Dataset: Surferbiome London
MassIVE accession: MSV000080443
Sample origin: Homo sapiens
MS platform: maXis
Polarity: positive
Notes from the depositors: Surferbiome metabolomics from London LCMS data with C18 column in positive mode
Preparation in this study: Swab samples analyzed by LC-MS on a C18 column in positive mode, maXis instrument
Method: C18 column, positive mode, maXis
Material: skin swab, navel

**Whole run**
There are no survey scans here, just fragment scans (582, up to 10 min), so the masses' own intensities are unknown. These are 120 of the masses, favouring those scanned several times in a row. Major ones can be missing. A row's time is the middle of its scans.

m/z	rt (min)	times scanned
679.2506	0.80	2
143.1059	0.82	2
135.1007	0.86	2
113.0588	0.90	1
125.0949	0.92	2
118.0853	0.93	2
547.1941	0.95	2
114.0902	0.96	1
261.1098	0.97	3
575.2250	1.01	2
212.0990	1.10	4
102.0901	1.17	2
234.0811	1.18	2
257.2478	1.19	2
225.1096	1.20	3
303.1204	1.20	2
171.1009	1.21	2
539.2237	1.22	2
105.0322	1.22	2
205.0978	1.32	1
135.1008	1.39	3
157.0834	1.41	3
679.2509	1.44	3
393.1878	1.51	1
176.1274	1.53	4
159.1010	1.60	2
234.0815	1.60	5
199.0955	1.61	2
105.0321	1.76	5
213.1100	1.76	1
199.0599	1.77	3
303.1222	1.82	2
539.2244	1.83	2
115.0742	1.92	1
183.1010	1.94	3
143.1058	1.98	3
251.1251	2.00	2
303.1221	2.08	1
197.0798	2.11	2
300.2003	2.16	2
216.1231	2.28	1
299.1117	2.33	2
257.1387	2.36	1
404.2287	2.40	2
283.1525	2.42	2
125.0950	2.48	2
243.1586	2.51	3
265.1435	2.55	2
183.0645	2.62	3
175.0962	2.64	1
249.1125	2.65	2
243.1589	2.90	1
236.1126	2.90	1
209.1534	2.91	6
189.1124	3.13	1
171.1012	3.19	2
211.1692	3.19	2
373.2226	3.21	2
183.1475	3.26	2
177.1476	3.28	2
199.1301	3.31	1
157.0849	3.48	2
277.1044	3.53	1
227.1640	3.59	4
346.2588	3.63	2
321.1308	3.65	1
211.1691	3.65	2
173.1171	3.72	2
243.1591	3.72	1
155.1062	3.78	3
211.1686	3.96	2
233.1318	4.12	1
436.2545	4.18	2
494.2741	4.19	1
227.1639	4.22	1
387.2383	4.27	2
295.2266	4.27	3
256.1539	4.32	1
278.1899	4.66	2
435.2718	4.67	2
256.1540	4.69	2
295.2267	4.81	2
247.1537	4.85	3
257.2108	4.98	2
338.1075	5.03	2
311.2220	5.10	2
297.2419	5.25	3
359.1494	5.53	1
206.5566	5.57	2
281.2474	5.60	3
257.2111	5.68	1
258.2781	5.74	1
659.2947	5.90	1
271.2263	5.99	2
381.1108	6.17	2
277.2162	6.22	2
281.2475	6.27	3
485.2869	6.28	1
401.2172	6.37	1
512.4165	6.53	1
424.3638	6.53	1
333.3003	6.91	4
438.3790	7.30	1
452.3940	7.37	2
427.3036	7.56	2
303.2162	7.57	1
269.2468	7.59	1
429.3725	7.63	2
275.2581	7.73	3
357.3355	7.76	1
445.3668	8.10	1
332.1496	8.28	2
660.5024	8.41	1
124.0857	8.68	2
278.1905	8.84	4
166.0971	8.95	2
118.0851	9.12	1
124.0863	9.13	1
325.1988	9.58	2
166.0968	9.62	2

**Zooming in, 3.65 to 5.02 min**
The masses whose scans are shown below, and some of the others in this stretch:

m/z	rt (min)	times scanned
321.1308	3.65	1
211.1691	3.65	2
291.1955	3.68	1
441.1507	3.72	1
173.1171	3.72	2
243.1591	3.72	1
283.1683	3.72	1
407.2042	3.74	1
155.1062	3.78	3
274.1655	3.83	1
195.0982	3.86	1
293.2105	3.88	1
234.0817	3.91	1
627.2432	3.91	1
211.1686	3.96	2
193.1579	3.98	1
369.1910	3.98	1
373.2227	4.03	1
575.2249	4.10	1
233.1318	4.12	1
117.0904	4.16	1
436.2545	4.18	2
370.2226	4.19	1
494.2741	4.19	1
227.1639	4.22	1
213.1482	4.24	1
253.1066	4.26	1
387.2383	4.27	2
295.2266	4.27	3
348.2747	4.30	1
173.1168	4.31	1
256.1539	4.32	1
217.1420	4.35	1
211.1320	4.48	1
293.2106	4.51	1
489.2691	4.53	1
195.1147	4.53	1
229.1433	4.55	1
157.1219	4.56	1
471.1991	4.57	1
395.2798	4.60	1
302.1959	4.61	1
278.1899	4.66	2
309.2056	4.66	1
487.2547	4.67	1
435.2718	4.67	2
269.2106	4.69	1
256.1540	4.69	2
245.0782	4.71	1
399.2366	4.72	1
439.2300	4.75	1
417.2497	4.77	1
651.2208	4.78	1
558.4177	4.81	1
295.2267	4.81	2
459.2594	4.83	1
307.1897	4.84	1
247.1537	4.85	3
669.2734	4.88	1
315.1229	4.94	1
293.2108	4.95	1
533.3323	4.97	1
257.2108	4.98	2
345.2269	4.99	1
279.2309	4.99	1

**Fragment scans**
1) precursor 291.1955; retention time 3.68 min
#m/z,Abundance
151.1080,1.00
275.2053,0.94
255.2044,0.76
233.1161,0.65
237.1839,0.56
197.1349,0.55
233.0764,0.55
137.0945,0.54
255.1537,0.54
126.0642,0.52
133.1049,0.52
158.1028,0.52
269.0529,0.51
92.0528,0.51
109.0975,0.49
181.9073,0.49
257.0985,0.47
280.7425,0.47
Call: Best ion formula, uncertain: C18H27O3+. Much of the strong signal is not assigned to this ion.

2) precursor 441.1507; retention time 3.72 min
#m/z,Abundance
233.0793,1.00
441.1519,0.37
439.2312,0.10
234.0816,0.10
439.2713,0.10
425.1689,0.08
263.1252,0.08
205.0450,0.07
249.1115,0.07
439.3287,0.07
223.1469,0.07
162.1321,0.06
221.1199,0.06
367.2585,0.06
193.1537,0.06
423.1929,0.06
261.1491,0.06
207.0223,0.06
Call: Best ion formula, uncertain: C22H26NaO8+. This scan alone may not settle the call. (p = 0.82).
Peak assignments:
  205.0450 C9H10NaO4+
  223.1469 C17H19+
  233.0793 C13H13O4+
  249.1115 C14H17O4+ (loss of C8H9NaO4)
  441.1519 C22H26NaO8+ (precursor)

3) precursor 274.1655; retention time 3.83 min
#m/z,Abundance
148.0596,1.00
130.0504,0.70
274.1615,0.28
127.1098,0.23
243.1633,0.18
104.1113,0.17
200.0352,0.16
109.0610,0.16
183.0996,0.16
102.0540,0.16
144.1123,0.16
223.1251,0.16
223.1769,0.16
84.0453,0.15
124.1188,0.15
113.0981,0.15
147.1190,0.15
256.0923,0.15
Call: Tentatively Glu-C8:0, CCCCCCCC(=O)NC(CCC(=O)O)C(=O)O or a related isomer (C13H23NO5, [M+H]+). Much of the strong signal is not assigned to this ion.

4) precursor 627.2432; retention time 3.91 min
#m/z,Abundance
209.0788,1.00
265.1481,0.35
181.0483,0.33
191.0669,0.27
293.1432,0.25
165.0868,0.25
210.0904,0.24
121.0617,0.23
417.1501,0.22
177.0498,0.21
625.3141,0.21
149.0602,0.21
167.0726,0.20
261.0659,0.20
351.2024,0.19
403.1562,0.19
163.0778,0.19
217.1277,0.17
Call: Not annotated.

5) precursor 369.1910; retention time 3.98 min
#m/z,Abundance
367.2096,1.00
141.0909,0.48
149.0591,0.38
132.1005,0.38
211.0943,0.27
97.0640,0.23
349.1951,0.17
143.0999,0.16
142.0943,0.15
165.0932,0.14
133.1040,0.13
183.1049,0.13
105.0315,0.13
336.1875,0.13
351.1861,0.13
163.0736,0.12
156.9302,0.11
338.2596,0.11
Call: Best ion formula, uncertain: C19H29O7+. Much of the strong signal is not assigned to this ion.

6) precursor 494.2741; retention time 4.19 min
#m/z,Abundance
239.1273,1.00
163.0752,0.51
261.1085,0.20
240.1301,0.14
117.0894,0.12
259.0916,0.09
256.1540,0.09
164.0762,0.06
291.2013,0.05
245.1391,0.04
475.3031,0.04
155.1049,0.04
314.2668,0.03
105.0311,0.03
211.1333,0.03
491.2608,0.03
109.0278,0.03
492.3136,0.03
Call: Ion C26H40NO8+, likely [2M+NH4]+ of C13H18O4; structure open. This ion alone may not settle the call. (p = 0.76).
Peak assignments:
  163.0752 C10H11O2+
  239.1273 C13H19O4+
  256.1540 C13H22NO4+

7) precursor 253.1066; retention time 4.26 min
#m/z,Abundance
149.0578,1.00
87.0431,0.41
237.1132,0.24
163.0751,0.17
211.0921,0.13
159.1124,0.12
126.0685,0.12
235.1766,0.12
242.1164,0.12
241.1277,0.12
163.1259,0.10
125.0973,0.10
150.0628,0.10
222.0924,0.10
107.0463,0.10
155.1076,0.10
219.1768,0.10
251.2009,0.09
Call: Best ion formula, uncertain: C13H17O5+. Much of the strong signal is not assigned to this ion.

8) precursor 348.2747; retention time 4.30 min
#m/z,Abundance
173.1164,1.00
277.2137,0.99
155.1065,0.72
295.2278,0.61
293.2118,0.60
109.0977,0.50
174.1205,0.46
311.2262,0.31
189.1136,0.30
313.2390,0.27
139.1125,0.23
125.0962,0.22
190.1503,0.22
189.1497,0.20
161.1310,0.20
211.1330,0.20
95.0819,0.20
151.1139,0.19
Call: Best ion formula, uncertain: C18H38NO5+.

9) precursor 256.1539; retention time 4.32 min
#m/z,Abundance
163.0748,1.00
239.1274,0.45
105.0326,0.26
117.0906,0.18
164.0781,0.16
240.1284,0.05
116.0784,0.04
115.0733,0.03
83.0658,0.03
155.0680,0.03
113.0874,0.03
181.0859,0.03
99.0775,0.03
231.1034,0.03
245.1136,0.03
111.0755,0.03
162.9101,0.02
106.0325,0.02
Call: Ion C13H22NO4+, likely [M+NH4]+ of C13H18O4; structure open. (p = 0.96). Class: Benzene and substituted derivatives.
Peak assignments:
  105.0326 C7H5O+
  117.0906 C6H13O2+ (loss of C7H9NO2)
  163.0748 C10H11O2+
  239.1274 C13H19O4+ (loss of NH3)

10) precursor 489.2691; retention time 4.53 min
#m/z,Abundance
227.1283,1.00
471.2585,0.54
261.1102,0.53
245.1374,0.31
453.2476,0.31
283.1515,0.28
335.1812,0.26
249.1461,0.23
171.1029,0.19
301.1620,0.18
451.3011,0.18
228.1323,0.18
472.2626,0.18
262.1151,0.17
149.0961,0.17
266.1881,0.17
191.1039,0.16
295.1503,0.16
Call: Best ion formula, uncertain: C24H41O10+. This scan alone may not settle the call.

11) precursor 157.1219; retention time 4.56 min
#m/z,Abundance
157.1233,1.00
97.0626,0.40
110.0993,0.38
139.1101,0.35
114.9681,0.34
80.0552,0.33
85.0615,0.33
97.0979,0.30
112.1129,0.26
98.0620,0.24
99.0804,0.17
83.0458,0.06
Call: Precursor loses H2O to 139.1101. Low-mass fragments fit 99.0804 C6H11O+.

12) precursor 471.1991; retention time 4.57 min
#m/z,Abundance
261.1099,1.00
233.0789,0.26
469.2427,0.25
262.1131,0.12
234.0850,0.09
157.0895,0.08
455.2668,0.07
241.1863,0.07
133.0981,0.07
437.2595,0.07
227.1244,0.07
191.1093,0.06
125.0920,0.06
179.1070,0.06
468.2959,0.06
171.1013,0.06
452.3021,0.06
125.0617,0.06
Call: Composition C24H32NaO8+; not identified further. (p = 0.90).
Peak assignments:
  171.1013 C9H15O3+
  179.1070 C11H15O2+
  227.1244 C10H20NaO4+

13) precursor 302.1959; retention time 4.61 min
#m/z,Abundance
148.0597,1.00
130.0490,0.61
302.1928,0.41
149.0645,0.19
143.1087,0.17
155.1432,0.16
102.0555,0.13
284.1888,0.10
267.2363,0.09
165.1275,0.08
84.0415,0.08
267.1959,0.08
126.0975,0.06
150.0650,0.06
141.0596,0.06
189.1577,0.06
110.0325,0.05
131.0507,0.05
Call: [M+H]+ of C15H27NO5; probably Glu-C10:0, CCCCCCCCCC(=O)NC(CCC(=O)O)C(=O)O or a near isomer. (p = 0.75). Class: Carboxylic acids and derivatives.
Possible structures for C15H27NO5 [M+H]+ (probability):
  Glu-C10:0, CCCCCCCCCC(=O)NC(CCC(=O)O)C(=O)O: 0.31
  something else: 0.69
Peak assignments:
  102.0555 C4H8NO2+
  130.0490 C5H8NO3+ (loss of C10H20O2)
  148.0597 C5H10NO4+ (loss of C10H18O)
  155.1432 C10H19O+ (loss of C5H9NO4)
  165.1275 C11H17O+ (loss of C4H11NO4)
  302.1928 C15H28NO5+ (precursor)

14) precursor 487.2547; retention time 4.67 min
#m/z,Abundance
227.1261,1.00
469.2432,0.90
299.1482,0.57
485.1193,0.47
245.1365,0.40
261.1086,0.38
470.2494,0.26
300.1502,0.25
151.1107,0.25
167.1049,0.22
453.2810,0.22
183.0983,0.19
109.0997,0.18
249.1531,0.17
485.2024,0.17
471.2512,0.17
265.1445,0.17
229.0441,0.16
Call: Precursor loses H2O to 469.2432.

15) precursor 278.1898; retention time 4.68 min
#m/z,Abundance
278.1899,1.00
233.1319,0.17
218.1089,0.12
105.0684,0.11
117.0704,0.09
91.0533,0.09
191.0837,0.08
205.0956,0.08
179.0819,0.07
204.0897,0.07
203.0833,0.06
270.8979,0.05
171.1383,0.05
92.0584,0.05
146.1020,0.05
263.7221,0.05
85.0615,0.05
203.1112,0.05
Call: Composition C20H24N+; not identified further.

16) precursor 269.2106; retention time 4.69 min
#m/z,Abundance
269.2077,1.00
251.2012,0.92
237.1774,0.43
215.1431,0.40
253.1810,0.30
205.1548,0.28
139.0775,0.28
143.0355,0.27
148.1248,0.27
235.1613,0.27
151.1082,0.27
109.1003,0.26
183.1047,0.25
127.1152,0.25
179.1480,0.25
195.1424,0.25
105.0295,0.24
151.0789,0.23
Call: Low-mass fragments fit 109.1003 C8H13+.

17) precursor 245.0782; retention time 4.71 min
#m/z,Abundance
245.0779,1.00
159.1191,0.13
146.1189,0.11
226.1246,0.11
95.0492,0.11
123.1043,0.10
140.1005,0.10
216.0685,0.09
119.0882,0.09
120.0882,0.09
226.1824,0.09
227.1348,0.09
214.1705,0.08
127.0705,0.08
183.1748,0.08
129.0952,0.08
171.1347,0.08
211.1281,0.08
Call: Best ion formula, uncertain: C12H14NaO4+. This scan alone may not settle the call.

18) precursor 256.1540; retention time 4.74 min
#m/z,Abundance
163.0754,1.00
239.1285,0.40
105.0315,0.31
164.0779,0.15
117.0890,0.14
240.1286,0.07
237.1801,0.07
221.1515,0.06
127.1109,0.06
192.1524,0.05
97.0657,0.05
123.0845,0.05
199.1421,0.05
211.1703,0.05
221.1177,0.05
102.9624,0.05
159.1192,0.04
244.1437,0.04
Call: Composition C13H22NO4+; not identified further. This scan alone may not settle the call. (p = 0.90).
Peak assignments:
  127.1109 C8H15O+ (loss of C5H7NO3)
  163.0754 C10H11O2+
  221.1177 C13H17O3+ (loss of H2O + NH3)

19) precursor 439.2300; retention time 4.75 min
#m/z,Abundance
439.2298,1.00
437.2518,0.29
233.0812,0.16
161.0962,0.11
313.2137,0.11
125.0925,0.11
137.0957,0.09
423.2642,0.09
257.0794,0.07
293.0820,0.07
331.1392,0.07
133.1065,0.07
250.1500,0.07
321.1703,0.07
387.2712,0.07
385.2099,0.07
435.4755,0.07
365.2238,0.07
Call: Best ion formula, uncertain: C21H36NaO8+. This ion alone may not settle the call.

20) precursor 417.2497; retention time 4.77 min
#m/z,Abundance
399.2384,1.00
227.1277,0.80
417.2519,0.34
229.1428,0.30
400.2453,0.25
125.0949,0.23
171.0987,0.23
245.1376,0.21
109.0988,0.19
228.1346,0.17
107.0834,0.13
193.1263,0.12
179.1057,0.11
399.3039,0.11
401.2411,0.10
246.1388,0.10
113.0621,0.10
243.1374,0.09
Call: Best ion formula, uncertain: C21H37O8+.
Peak assignments:
  125.0949 C8H13O+
  179.1057 C11H15O2+
  227.1277 C12H19O4+ (loss of C9H18O4)
  229.1428 C12H21O4+ (loss of C9H16O4)
  245.1376 C12H21O5+ (loss of C9H16O3)
  399.2384 C21H35O7+ (loss of H2O)
  400.2453 C21H36O7+•

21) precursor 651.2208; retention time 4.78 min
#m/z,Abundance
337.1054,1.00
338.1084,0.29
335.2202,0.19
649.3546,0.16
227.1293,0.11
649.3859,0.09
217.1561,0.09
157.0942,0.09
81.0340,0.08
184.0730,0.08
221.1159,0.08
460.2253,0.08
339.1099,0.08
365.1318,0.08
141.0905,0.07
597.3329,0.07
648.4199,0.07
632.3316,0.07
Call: Best ion formula, uncertain: C36H36NaO10+. (p = 0.63).
Peak assignments:
  81.0340 C5H5O+
  141.0905 C8H13O2+
  217.1561 C13H22NaO+
  221.1159 C13H17O3+

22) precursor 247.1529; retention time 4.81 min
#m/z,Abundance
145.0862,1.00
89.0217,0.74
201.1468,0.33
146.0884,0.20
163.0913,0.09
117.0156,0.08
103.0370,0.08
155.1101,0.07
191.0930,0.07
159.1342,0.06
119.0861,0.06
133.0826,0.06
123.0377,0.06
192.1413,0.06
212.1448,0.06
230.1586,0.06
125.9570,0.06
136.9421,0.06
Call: Composition C12H23O5+; not identified further. This scan alone may not settle the call. (p = 0.92).
Possible structures for C12H22O5 [M+H]+ (probability):
  butyl 2-(2-butoxy-2-oxoethoxy)acetate, CCCCOC(=O)COCC(=O)OCCCC: 0.16
  dibutyl (s)-malate, CCCCOC(=O)CC(O)C(=O)OCCCC: 0.04
  something else: 0.80
Peak assignments:
  119.0861 C9H11+
  145.0862 C7H13O3+ (loss of C5H10O2)
  201.1468 C11H21O3+ (loss of CH2O2)

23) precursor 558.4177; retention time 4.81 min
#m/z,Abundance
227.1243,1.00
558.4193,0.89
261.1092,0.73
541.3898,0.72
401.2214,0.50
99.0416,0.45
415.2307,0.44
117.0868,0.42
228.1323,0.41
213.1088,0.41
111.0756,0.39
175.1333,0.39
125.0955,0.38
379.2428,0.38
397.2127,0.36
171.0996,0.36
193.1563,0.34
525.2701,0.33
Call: Precursor loses NH3 to 541.3898.

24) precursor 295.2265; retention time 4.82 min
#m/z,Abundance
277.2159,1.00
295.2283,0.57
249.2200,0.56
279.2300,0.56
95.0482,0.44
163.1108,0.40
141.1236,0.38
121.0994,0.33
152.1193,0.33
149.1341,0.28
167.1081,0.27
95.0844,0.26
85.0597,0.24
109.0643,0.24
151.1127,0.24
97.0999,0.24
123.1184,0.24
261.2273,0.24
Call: Precursor loses CH2O2 to 249.2200. Ranked ion formulas (unconfirmed): C18H31O3+ 0.92. Assuming C18H31O3+: fragments: 277.2159 C18H29O2+, 249.2200 C17H29O+, 163.1108 C11H15O+, 109.0643 C7H9O+, 97.0999 C7H13+, 95.0844 C7H11+, 95.0482 C6H7O+.

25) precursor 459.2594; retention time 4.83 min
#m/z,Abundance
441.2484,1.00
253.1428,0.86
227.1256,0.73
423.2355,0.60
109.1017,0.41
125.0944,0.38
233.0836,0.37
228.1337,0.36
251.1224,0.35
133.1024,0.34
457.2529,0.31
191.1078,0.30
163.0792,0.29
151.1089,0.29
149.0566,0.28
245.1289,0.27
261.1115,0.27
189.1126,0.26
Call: Precursor loses H2O to 441.2484, 2 H2O to 423.2355. Low-mass fragments fit 109.1017 C8H13+.

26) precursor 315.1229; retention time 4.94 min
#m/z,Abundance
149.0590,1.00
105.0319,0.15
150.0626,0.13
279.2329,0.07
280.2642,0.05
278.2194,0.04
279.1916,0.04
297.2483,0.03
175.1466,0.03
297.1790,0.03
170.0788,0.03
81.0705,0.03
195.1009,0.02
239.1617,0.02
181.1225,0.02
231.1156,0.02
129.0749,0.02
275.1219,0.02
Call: Tentatively Diethylene glycol dibenzoate, O=C(OCCOCCOC(=O)c1ccccc1)c1ccccc1 (C18H18O5, [M+H]+). This scan alone may not settle the call. (p = 0.50).
Possible structures for C18H18O5 [M+H]+ (probability):
  Diethylene glycol dibenzoate, O=C(OCCOCCOC(=O)c1ccccc1)c1ccccc1: 0.50
  something else: 0.50
Peak assignments:
  149.0590 C9H9O2+ (loss of C9H10O3)

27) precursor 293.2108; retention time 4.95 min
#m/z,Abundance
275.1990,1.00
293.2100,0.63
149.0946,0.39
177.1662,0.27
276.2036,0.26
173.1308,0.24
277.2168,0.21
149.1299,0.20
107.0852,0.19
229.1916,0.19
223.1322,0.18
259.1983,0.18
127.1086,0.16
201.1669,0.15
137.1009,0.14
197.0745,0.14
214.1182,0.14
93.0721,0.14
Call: Composition C18H29O3+; not identified further.

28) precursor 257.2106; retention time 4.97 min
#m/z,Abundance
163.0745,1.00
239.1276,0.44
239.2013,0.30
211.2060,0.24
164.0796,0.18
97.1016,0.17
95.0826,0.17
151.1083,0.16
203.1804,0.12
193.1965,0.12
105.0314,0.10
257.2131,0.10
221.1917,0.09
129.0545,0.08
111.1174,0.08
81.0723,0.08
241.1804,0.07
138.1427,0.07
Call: Best ion formula, uncertain: C15H29O3+. Much of the strong signal is not assigned to this ion.

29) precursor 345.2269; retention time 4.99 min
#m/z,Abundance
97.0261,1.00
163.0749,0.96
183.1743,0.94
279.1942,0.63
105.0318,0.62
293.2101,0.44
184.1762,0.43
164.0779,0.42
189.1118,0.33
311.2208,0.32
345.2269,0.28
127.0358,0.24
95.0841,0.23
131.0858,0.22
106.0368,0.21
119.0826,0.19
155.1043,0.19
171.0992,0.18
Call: Best ion formula, uncertain: C18H33O6+. Much of the strong signal is not assigned to this ion.

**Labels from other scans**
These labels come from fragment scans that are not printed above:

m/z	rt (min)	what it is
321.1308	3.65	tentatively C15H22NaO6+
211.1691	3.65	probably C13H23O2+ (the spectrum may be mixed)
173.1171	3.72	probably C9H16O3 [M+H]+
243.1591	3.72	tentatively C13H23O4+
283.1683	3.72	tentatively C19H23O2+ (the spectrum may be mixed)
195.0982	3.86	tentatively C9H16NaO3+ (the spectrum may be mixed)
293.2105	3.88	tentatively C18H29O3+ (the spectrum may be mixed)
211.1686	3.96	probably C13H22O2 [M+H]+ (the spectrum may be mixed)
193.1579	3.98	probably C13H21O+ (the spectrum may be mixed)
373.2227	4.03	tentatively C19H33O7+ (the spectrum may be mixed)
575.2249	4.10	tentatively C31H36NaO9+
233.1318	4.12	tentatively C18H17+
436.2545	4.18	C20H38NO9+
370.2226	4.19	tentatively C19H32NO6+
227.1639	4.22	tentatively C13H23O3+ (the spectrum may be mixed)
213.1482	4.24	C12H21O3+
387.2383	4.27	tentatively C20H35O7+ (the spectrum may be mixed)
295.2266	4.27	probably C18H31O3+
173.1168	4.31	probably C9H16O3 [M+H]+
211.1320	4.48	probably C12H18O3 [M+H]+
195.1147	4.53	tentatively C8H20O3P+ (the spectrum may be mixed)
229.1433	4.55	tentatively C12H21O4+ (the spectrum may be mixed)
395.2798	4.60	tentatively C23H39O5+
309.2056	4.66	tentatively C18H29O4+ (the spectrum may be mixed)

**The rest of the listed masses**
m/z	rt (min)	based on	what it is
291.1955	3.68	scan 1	tentatively C18H27O3+ (the spectrum may be mixed)
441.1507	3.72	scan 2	tentatively C22H26NaO8+
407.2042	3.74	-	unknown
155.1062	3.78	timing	probably [M+H-H2O]+ of the molecule that gives 173.1171 (C9H16O3)
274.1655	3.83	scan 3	tentatively Glu-C8:0 or an isomer, C13H23NO5 [M+H]+ (the spectrum may be mixed)
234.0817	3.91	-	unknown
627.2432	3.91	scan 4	unknown
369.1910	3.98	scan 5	tentatively C19H29O7+ (the spectrum may be mixed)
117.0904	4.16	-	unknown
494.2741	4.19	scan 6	probably C13H18O4 [2M+NH4]+
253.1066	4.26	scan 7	tentatively C13H17O5+ (the spectrum may be mixed)
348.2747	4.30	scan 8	tentatively C18H38NO5+
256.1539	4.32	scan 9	probably C13H18O4 [M+NH4]+
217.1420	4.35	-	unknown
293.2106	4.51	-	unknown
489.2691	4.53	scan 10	tentatively C24H41O10+
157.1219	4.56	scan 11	unknown
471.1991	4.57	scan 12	C24H32NaO8+
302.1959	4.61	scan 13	likely Glu-C10:0 or an isomer, C15H27NO5 [M+H]+
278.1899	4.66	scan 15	probably C20H24N+
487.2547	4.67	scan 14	unknown
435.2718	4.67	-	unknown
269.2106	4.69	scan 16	unknown
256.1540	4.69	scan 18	probably C13H22NO4+
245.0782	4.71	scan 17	tentatively C12H14NaO4+
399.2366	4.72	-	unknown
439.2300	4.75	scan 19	tentatively C21H36NaO8+
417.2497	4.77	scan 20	tentatively C21H37O8+
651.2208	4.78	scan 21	tentatively C36H36NaO10+
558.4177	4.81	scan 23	unknown
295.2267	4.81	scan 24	unknown
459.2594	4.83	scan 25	unknown
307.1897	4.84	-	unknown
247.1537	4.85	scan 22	probably C12H23O5+
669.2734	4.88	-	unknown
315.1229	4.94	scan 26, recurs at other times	tentatively Diethylene glycol dibenzoate, C18H18O5 [M+H]+, usually a lab contaminant (perhaps background, or a peak's tail)
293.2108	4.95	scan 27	probably C18H29O3+
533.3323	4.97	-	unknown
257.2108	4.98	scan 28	tentatively C15H29O3+ (the spectrum may be mixed)
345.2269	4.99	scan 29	tentatively C18H33O6+ (the spectrum may be mixed)
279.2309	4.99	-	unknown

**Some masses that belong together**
- At 3.72 min, 2 masses probably come from one molecule, C9H16O3: 173.1171 [M+H]+ and 155.1062 [M+H-H2O]+.